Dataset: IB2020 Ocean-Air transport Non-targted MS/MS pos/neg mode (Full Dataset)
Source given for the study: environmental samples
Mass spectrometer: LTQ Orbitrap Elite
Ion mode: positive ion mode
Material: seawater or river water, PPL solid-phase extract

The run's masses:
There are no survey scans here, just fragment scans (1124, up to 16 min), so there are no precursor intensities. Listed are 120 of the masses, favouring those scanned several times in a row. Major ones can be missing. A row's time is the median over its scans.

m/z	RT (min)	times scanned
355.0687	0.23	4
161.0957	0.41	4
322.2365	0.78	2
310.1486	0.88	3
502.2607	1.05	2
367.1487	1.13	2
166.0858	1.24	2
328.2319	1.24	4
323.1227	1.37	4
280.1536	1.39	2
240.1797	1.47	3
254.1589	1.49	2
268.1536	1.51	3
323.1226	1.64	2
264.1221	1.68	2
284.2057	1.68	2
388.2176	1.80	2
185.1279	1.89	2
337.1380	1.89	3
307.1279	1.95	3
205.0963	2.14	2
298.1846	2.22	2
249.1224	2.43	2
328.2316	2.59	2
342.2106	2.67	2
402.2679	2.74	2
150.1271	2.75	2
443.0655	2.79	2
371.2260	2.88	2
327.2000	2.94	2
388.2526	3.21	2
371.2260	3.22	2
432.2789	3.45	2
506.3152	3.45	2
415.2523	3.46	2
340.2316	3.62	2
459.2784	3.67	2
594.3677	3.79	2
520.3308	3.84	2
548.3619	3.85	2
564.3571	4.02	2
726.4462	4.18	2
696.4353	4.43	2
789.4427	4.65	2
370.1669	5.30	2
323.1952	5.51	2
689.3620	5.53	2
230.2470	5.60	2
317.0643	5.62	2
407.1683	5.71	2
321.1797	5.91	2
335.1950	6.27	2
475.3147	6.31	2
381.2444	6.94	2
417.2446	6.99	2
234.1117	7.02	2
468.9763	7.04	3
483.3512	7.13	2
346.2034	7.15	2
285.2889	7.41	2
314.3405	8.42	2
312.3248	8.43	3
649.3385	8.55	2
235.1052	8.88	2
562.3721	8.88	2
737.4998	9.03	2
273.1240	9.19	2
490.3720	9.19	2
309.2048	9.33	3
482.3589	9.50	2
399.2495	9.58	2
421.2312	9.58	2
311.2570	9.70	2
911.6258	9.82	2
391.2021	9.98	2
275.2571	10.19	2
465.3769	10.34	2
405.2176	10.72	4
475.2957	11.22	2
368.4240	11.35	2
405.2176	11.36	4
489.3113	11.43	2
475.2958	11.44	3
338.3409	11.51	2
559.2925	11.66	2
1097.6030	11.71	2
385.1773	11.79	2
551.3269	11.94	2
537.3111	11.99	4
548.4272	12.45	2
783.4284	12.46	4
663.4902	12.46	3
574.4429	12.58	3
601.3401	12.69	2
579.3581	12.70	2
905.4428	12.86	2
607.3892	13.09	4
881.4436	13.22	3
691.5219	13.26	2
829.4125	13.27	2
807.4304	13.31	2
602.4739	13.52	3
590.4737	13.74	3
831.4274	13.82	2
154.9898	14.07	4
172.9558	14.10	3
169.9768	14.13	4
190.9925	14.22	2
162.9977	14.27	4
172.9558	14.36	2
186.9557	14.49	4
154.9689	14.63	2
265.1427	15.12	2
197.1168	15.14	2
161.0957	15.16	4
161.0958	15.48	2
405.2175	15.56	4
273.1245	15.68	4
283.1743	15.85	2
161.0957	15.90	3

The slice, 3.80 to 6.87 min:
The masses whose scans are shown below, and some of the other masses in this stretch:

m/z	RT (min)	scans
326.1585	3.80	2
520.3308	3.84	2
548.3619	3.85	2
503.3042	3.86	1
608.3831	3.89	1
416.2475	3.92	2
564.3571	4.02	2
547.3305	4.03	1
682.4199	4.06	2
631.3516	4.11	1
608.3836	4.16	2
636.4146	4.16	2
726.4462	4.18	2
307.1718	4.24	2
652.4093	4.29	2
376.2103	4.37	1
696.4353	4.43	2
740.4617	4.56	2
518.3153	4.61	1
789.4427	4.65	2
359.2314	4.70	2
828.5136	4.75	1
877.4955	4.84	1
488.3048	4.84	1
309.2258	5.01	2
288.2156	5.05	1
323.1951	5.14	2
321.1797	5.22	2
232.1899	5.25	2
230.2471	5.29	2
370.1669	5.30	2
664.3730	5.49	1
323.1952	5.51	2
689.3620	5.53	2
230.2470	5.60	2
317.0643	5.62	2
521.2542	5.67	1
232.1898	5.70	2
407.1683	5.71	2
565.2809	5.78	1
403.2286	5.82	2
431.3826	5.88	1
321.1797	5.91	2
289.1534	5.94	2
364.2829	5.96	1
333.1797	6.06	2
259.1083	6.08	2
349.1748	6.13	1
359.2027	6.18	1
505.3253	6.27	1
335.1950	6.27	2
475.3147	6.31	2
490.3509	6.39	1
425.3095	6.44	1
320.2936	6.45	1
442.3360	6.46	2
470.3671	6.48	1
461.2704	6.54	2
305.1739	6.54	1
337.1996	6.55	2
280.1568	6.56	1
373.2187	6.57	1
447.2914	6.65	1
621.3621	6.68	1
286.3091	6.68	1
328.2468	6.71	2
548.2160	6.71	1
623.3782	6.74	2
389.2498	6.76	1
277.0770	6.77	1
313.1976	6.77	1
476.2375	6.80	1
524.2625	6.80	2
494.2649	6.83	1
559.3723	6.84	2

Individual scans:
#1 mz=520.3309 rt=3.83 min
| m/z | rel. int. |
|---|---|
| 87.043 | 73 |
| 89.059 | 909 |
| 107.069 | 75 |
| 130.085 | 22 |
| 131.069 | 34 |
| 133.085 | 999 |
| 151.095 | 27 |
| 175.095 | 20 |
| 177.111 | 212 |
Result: undecaethylene glycol, C22H46O12, [M+NH4]+, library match (level 2). SMILES OCCOCCOCCOCCOCCOCCOCCOCCOCCOCCOCCO. Belongs to Organic oxygen compounds > Organooxygen compounds.
Peak formulas, by exact mass: 177.111 C8H17O4+; 175.095 C8H15O4+; 133.085 C6H13O3+; 131.069 C6H11O3+; 89.059 C4H9O2+; 87.043 C4H7O2+

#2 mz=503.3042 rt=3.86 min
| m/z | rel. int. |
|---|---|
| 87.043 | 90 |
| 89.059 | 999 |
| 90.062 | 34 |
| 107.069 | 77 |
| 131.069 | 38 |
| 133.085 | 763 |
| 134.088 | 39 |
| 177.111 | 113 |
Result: Comes out with scan 1, and together they fit one molecule, C22H46O12, as [M+NH4]+ there and [M+H]+ here. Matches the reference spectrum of undecaethylene glycol. Formula C22H46O12, ion [M+H]+, structure OCCOCCOCCOCCOCCOCCOCCOCCOCCOCCOCCO. Compound class: Organic oxygen compounds > Organooxygen compounds.
Peak formulas, by exact mass: 177.111 C8H17O4+; 133.085 C6H13O3+; 131.069 C6H11O3+; 107.069 C4H11O3+; 89.059 C4H9O2+; 87.043 C4H7O2+

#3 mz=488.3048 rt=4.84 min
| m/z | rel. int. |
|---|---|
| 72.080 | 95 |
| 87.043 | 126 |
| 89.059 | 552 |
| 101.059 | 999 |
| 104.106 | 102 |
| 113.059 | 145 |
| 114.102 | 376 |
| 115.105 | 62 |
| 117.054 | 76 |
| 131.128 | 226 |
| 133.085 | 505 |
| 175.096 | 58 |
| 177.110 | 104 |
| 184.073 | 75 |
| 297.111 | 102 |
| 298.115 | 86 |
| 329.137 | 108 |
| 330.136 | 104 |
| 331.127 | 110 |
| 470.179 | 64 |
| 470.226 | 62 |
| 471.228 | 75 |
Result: C21H46NO11+; most likely C21H42O11 as [M+NH4]+. No structure assigned. Estimated probability 0.88.
Peak formulas, by exact mass: 330.136 C11H24NO10+ (loss of C10H22O); 177.110 C8H17O4+; 175.096 C8H15O4+; 133.085 C6H13O3+; 117.054 C5H9O3+; 113.059 C6H9O2+; 101.059 C5H9O2+; 89.059 C4H9O2+; 87.043 C4H7O2+

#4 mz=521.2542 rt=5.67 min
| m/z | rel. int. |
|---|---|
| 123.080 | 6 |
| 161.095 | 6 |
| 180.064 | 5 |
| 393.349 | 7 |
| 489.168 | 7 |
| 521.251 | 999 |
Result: Ion formula C22H42NaO12+; adduct and structure open. Another ion of the same compound would help confirm this.

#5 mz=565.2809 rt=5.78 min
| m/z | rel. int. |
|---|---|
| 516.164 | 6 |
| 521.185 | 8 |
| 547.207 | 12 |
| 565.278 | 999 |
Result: Ion formula C24H46NaO13+; adduct and structure open. Another ion of the same compound would help confirm this.

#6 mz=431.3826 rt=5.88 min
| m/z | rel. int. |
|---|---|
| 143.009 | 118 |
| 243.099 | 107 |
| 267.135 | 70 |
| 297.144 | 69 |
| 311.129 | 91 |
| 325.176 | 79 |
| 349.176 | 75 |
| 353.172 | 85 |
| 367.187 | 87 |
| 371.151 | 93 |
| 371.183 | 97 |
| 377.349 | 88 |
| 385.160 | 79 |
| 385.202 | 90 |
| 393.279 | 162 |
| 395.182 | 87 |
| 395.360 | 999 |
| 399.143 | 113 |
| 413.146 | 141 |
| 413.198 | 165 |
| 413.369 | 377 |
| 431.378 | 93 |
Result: Tentative composition C24H51N2O4+.

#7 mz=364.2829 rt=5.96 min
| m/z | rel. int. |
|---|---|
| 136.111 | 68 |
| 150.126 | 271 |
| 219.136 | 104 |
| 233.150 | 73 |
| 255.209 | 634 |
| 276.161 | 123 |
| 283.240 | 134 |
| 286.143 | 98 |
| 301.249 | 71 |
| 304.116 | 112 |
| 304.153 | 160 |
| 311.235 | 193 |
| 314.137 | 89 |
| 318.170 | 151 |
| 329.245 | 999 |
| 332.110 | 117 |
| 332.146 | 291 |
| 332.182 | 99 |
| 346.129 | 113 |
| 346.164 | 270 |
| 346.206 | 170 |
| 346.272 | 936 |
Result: Ion formula C22H38NO3+; adduct and structure open. Estimated probability 0.98. Class: Steroids and steroid derivatives. This scan alone may not settle the call.
Peak formulas, by exact mass: 346.272 C22H36NO2+ (loss of H2O); 329.245 C22H33O2+ (loss of H2O + NH3); 311.235 C22H31O+ (loss of 2 H2O + NH3); 283.240 C21H31+; 255.209 C19H27+; 219.136 C14H19O2+ (loss of C8H19NO); 150.126 C10H16N+; 136.111 C9H14N+

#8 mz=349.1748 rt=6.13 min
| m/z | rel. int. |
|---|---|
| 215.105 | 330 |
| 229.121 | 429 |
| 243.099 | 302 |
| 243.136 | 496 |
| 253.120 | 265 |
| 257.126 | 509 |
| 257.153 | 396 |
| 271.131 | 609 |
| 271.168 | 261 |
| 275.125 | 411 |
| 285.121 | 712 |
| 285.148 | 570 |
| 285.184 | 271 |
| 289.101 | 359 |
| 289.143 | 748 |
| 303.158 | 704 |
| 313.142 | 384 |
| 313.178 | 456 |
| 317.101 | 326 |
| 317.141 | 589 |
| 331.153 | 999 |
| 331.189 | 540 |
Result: Formula: undetermined. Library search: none.

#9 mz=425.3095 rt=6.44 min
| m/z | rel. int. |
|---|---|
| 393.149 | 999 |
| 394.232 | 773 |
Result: Ion formula C21H45O8+; adduct and structure open. This scan alone may not settle the call.

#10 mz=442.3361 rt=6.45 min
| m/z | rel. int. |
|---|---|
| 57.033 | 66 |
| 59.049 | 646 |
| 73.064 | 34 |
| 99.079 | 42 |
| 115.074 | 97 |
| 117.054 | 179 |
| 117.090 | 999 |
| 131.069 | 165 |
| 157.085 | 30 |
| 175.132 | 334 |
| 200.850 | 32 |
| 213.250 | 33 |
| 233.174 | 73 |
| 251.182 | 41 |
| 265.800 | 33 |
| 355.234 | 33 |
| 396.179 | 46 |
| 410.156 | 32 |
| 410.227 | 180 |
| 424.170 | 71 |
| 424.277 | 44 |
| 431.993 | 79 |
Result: [M+NH4]+ of C21H44O8, probably PPG (7), CC(O)COC(C)COC(C)COC(C)COC(C)COC(C)COC(C)CO. Estimated probability 0.88. Class: Organooxygen compounds.
Peak formulas, by exact mass: 233.174 C12H25O4+; 175.132 C9H19O3+; 131.069 C6H11O3+; 117.090 C6H13O2+; 117.054 C5H9O3+; 115.074 C6H11O2+; 99.079 C6H11O+; 59.049 C3H7O+; 57.033 C3H5O+
Possible structures for C21H44O8 [M+NH4]+ (probability): PPG (7), CC(O)COC(C)COC(C)COC(C)COC(C)COC(C)COC(C)CO (0.88); not listed (0.12)

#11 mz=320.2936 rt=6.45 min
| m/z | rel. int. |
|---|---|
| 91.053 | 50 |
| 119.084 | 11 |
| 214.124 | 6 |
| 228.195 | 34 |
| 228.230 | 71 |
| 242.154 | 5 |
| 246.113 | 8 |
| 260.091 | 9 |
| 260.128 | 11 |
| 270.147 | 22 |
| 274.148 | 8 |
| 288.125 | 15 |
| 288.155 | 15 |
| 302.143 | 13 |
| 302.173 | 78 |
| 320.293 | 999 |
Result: Ion formula C21H38NO+; adduct and structure open.

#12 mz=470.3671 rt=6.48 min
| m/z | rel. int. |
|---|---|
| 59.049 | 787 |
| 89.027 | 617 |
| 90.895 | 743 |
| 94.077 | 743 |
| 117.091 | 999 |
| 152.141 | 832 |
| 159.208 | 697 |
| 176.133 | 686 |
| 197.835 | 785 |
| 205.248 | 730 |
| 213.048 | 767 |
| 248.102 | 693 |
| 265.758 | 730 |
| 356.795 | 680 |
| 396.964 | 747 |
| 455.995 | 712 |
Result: Ion formula C23H52NO8+; adduct and structure open. This scan alone may not settle the call.

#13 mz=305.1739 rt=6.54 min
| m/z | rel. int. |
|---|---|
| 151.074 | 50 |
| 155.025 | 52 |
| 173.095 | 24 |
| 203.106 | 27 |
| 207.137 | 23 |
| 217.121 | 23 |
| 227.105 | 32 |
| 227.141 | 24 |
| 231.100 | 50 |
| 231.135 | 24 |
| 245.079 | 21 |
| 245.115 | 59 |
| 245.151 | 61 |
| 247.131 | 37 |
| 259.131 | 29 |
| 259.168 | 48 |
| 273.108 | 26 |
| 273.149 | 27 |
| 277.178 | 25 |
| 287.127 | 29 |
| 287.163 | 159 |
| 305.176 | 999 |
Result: Neutral losses: H2O to 287.163, CH2O2 to 259.168, C2H6O to 259.131, C2H4O2 to 245.151. By mass alone: 151.074 C9H11O2+. Formula: undetermined. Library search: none.

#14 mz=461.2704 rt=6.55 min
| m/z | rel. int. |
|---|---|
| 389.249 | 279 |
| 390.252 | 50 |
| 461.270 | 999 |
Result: [M+Na]+ of C21H42O9; best candidate, uncertain: CCCCCCOCCOCCOCCOCCOCCOCCOCCC(=O)O. Estimated probability 0.51.
Peak formulas, by exact mass: 461.270 precursor; 389.249 C18H38NaO7+ (loss of C3H4O2)
Possible structures for C21H42O9 [M+Na]+ (probability): CCCCCCOCCOCCOCCOCCOCCOCCOCCC(=O)O (0.51); CC(O)COC(C)COC(C)COC(C)COC(C)COC(C)COCCC(=O)O (0.03); not listed (0.46)

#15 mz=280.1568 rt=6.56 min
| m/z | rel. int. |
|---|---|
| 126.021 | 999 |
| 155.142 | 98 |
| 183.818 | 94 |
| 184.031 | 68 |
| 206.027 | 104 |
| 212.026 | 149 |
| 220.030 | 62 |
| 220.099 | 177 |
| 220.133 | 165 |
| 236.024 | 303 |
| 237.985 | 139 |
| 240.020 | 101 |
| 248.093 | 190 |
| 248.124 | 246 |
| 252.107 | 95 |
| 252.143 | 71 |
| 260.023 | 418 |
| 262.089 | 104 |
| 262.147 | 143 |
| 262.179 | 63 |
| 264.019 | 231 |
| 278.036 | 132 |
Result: [M+H]+ of C12H25NO4S; best candidate, uncertain: Tau-C10:0, CCCCCCCCCC(=O)NCCS(=O)(=O)O.

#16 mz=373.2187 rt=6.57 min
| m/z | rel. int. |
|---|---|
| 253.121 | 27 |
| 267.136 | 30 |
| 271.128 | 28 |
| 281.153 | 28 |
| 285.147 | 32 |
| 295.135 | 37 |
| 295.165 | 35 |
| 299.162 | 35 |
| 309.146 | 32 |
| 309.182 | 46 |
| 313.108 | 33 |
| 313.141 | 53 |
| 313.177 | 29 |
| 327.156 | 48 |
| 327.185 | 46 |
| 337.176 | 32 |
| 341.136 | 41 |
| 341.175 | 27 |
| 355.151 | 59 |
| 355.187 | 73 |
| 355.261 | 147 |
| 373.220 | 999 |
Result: Formula: undetermined. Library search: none.

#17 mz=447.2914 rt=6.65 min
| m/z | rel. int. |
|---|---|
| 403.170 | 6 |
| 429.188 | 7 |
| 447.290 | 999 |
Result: Ion formula C21H44NaO8+; adduct and structure open. Another ion of the same compound would help confirm this.

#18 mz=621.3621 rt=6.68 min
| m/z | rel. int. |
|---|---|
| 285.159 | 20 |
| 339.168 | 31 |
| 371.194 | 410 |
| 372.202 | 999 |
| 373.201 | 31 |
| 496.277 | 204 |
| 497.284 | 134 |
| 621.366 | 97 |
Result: C35H49N4O6+; most likely C35H48N4O6 as [M+H]+. No structure assigned. Estimated probability 0.83. Class: Tetrapyrroles and derivatives.
Peak formulas, by exact mass: 621.366 precursor; 497.284 C28H39N3O5+•; 496.277 C28H38N3O5+ (loss of C7H11NO); 372.202 C21H28N2O4+•; 371.194 C21H27N2O4+
Possible structures for C35H48N4O6 [M+H]+ (probability): CCC1=C(C)C(Cc2[nH]c(C=C3N=C(CC4NC(=O)C(C)C4CC)C(C)=C3CCC(=O)OC)c(CCC(=O)OC)c2C)NC1=O (in silico) (0.18); not listed (0.82)

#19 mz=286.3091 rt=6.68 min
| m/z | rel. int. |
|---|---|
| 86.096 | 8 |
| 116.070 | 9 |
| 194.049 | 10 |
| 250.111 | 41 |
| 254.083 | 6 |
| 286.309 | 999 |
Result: Tentative composition C18H40NO+. This scan alone may not settle the call.

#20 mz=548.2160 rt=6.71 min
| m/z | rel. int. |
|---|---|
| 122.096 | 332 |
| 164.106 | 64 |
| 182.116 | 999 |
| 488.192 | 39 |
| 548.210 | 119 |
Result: Candidate ion formulas, none certain: C20H38NO16+ 0.62; C33H30N3O5+ 0.19; C24H40NO9P2+ 0.16. If C20H38NO16+: fragments: 182.116 C10H16NO2+, 164.106 C10H14NO+, 122.096 C8H12N+. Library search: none.

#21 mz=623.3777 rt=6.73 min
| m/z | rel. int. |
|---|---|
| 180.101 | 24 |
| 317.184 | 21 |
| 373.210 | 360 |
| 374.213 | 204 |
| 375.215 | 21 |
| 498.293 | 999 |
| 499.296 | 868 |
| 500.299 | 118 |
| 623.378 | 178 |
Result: Tentative composition C35H51N4O6+. Estimated probability 0.57.
Peak formulas, by exact mass: 623.378 precursor; 498.293 C28H40N3O5+ (loss of C7H11NO); 374.213 C16H30N4O6+•; 373.210 C21H29N2O4+

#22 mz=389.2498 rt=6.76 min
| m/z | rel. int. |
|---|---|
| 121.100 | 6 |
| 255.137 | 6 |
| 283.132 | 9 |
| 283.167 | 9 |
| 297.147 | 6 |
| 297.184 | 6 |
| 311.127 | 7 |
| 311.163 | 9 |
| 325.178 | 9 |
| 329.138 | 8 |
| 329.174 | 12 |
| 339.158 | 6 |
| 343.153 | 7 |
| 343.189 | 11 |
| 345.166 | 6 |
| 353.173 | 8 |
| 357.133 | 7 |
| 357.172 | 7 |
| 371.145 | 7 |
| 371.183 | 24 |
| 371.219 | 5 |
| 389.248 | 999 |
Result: Ion formula C18H38NaO7+; adduct and structure open. Another ion of the same compound would help confirm this.

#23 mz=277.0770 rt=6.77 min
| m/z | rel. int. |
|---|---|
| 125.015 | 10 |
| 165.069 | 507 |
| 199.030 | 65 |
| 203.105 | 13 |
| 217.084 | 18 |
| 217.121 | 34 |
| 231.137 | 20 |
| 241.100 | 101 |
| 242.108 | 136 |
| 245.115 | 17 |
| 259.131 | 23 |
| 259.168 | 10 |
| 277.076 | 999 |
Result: [M+H-H2O]+ of C19H15ClO; best candidate, uncertain: (2-Chlorophenyl)diphenylmethanol, OC(c1ccccc1)(c1ccccc1)c1ccccc1Cl. Estimated probability 0.69. Class: Triphenyl compounds.
Peak formulas, by exact mass: 277.076 precursor; 242.108 C19H14+•; 241.100 C19H13+ (loss of HCl); 199.030 C13H8Cl+ (loss of C6H6); 165.069 C13H9+ (loss of C6H5Cl)
Possible structures (probability): (2-Chlorophenyl)diphenylmethanol, OC(c1ccccc1)(c1ccccc1)c1ccccc1Cl as [M+H-H2O]+ (0.69); (4-chlorophenyl)-diphenylmethanol, OC(c1ccccc1)(c1ccccc1)c1ccc(Cl)cc1 as [M+H-H2O]+ (0.07); 9-(2-chlorophenyl)-9H-fluorene, Clc1ccccc1C1c2ccccc2-c2ccccc21 as [M+H]+ (0.07); not listed (0.17)

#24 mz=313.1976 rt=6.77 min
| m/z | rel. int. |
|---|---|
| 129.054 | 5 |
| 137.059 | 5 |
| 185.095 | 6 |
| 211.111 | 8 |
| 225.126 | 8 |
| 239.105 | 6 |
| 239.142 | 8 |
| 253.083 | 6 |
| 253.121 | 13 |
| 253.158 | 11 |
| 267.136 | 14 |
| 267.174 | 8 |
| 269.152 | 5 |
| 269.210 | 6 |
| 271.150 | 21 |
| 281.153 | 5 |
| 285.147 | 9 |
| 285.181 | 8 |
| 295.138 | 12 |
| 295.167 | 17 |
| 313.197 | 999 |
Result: Ion formula C15H30NaO5+; adduct and structure open. Another ion of the same compound would help confirm this.

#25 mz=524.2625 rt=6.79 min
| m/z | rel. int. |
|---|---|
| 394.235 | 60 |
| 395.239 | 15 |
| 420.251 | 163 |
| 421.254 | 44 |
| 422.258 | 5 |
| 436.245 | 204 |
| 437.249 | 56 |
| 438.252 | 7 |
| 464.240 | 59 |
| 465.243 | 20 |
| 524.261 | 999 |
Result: Tentative composition C30H38NO7+. Estimated probability 0.69.
Peak formulas, by exact mass: 524.261 precursor; 464.240 C28H34NO5+ (loss of C2H4O2); 436.245 C27H34NO4+ (loss of C3H4O3); 420.251 C27H34NO3+ (loss of C3H4O4); 394.235 C25H32NO3+ (loss of C5H6O4)

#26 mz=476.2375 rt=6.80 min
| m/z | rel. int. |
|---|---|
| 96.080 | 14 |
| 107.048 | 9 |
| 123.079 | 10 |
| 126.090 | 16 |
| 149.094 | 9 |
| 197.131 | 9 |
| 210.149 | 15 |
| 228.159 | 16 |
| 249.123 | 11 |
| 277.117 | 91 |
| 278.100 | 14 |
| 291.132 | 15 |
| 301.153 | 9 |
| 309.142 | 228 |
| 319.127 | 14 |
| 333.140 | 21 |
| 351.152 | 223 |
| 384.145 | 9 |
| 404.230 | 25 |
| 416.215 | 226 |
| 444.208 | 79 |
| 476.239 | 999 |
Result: Tentative composition C24H34N3O7+. Estimated probability 0.51.
Peak formulas, by exact mass: 476.239 precursor; 444.208 C23H30N3O6+ (loss of CH4O); 416.215 C22H30N3O5+ (loss of C2H4O2); 351.152 C17H23N2O6+ (loss of C7H11NO); 319.127 C16H19N2O5+ (loss of C8H15NO2); 309.142 C15H21N2O5+ (loss of C9H13NO2); 301.153 C17H21N2O3+ (loss of C7H13NO4); 291.132 C15H19N2O4+ (loss of C9H15NO3); 278.100 C14H16NO5+ (loss of C10H18N2O2); 277.117 C14H17N2O4+ (loss of C10H17NO3); 228.159 C12H22NO3+; 197.131 C15H17+; 126.090 C7H12NO+; 123.079 C8H11O+; 96.080 C6H10N+

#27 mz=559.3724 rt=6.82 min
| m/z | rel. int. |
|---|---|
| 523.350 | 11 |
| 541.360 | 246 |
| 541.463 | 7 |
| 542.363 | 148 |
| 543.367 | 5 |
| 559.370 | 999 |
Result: Tentative composition C32H51N2O6+. Estimated probability 0.57.
Peak formulas, by exact mass: 559.370 precursor; 541.360 C32H49N2O5+ (loss of H2O); 523.350 C32H47N2O4+ (loss of 2 H2O)
Possible structures for C32H50N2O6 [M+H]+ (probability): CC1CC(C)CC(C)C(O)C(C#N)=CC=CCC(C2CCCC2C(=O)N2CCOCC2)OC(=O)CC(O)C(C)C1 (0.12); CC1(C)CC(C(CC(=O)O)NC(=O)CON=C2C=C3CCC4C(CCC5(C)C4CCC5(C)O)C3(C)CC2)CCO1 (0.04); not listed (0.84)

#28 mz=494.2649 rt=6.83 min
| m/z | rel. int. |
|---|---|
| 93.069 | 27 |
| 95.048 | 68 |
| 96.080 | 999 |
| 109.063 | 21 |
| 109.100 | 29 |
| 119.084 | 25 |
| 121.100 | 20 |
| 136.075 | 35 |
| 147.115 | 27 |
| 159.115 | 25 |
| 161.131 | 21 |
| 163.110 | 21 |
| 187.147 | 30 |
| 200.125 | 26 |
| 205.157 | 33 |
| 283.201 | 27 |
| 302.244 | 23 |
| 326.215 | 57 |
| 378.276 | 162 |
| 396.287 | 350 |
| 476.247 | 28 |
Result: Neutral losses: H3PO4 to 396.287. By mass alone: 96.080 C6H10N+, 95.048 C6H7O+. Formula: undetermined. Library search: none.

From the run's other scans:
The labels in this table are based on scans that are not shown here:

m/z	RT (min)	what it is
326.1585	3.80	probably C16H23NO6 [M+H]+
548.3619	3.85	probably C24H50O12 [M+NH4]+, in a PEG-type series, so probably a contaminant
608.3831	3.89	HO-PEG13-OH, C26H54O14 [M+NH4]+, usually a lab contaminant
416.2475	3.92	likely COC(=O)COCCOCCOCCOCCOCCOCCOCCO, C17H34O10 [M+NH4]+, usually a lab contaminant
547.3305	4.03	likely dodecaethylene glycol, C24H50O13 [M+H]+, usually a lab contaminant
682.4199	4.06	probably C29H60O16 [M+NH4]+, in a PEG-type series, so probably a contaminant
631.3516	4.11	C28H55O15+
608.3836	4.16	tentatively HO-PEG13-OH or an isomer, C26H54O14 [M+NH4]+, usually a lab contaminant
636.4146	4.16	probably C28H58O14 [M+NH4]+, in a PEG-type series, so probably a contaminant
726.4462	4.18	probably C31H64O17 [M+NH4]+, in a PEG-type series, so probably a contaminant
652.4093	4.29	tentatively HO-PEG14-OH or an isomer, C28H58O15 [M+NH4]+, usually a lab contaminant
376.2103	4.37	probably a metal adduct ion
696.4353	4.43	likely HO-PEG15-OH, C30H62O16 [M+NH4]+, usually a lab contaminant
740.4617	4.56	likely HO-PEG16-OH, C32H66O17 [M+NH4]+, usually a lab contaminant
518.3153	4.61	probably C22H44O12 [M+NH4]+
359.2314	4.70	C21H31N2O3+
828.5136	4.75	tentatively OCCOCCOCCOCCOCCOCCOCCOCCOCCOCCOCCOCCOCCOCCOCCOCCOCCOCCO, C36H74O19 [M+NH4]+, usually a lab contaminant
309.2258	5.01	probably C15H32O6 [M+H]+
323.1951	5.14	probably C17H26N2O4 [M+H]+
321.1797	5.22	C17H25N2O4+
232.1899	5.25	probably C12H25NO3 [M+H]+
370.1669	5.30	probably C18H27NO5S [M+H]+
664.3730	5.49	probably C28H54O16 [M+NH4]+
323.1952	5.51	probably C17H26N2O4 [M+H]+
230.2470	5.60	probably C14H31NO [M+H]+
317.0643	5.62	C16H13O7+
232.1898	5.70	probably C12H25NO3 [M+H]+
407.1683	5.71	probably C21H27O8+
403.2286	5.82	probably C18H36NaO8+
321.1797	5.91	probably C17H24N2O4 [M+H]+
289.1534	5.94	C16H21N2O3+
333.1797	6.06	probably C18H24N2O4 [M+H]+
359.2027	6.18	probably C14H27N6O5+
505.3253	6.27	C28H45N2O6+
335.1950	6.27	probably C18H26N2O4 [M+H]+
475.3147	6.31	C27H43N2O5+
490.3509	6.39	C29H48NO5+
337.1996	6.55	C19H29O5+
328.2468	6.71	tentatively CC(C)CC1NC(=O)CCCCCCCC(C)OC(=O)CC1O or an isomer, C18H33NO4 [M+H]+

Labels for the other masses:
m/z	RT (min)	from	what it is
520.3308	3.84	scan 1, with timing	probably [M+NH4]+ of the molecule that gives 503.3042 (putatively undecaethylene glycol), usually a lab contaminant
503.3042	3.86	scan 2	putatively undecaethylene glycol, C22H46O12 [M+H]+, usually a lab contaminant
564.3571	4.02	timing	probably [M+NH4]+ of the molecule that gives 547.3305 (likely dodecaethylene glycol), usually a lab contaminant
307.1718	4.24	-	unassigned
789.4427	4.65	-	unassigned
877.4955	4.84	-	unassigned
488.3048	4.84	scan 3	probably C21H42O11 [M+NH4]+
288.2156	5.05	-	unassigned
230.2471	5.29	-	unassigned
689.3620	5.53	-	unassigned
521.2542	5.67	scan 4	probably C22H42NaO12+
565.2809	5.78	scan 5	probably C24H46NaO13+
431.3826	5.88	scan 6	tentatively C24H51N2O4+
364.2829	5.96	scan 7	probably C22H38NO3+
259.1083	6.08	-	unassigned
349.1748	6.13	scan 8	unassigned
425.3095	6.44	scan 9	probably C21H45O8+
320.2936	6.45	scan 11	probably C21H38NO+
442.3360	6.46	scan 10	likely PPG (7), C21H44O8 [M+NH4]+, usually a lab contaminant
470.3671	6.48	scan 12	probably C23H52NO8+
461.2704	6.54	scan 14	tentatively CCCCCCOCCOCCOCCOCCOCCOCCOCCC(=O)O, C21H42O9 [M+Na]+, usually a lab contaminant
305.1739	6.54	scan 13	unassigned
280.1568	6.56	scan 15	tentatively Tau-C10:0, C12H25NO4S [M+H]+
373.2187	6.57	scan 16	unassigned
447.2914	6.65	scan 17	probably C21H44NaO8+
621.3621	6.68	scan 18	probably C35H48N4O6 [M+H]+
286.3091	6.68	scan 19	tentatively C18H40NO+
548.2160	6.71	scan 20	unassigned
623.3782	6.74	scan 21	tentatively C35H51N4O6+
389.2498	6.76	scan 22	probably C18H38NaO7+
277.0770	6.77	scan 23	tentatively (2-Chlorophenyl)diphenylmethanol, C19H15ClO [M+H-H2O]+
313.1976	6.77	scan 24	probably C15H30NaO5+
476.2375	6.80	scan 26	tentatively C24H34N3O7+
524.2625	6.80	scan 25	tentatively C30H38NO7+
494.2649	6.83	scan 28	unassigned
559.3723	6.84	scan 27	tentatively C32H51N2O6+

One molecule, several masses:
- At 3.86 min, 2 masses probably come from one molecule, putatively undecaethylene glycol (C22H46O12), usually a lab contaminant: 503.3042 [M+H]+ and 520.3308 [M+NH4]+.
- At 4.03 min, 2 masses probably come from one molecule, likely dodecaethylene glycol (C24H50O13), usually a lab contaminant: 547.3305 [M+H]+ and 564.3571 [M+NH4]+.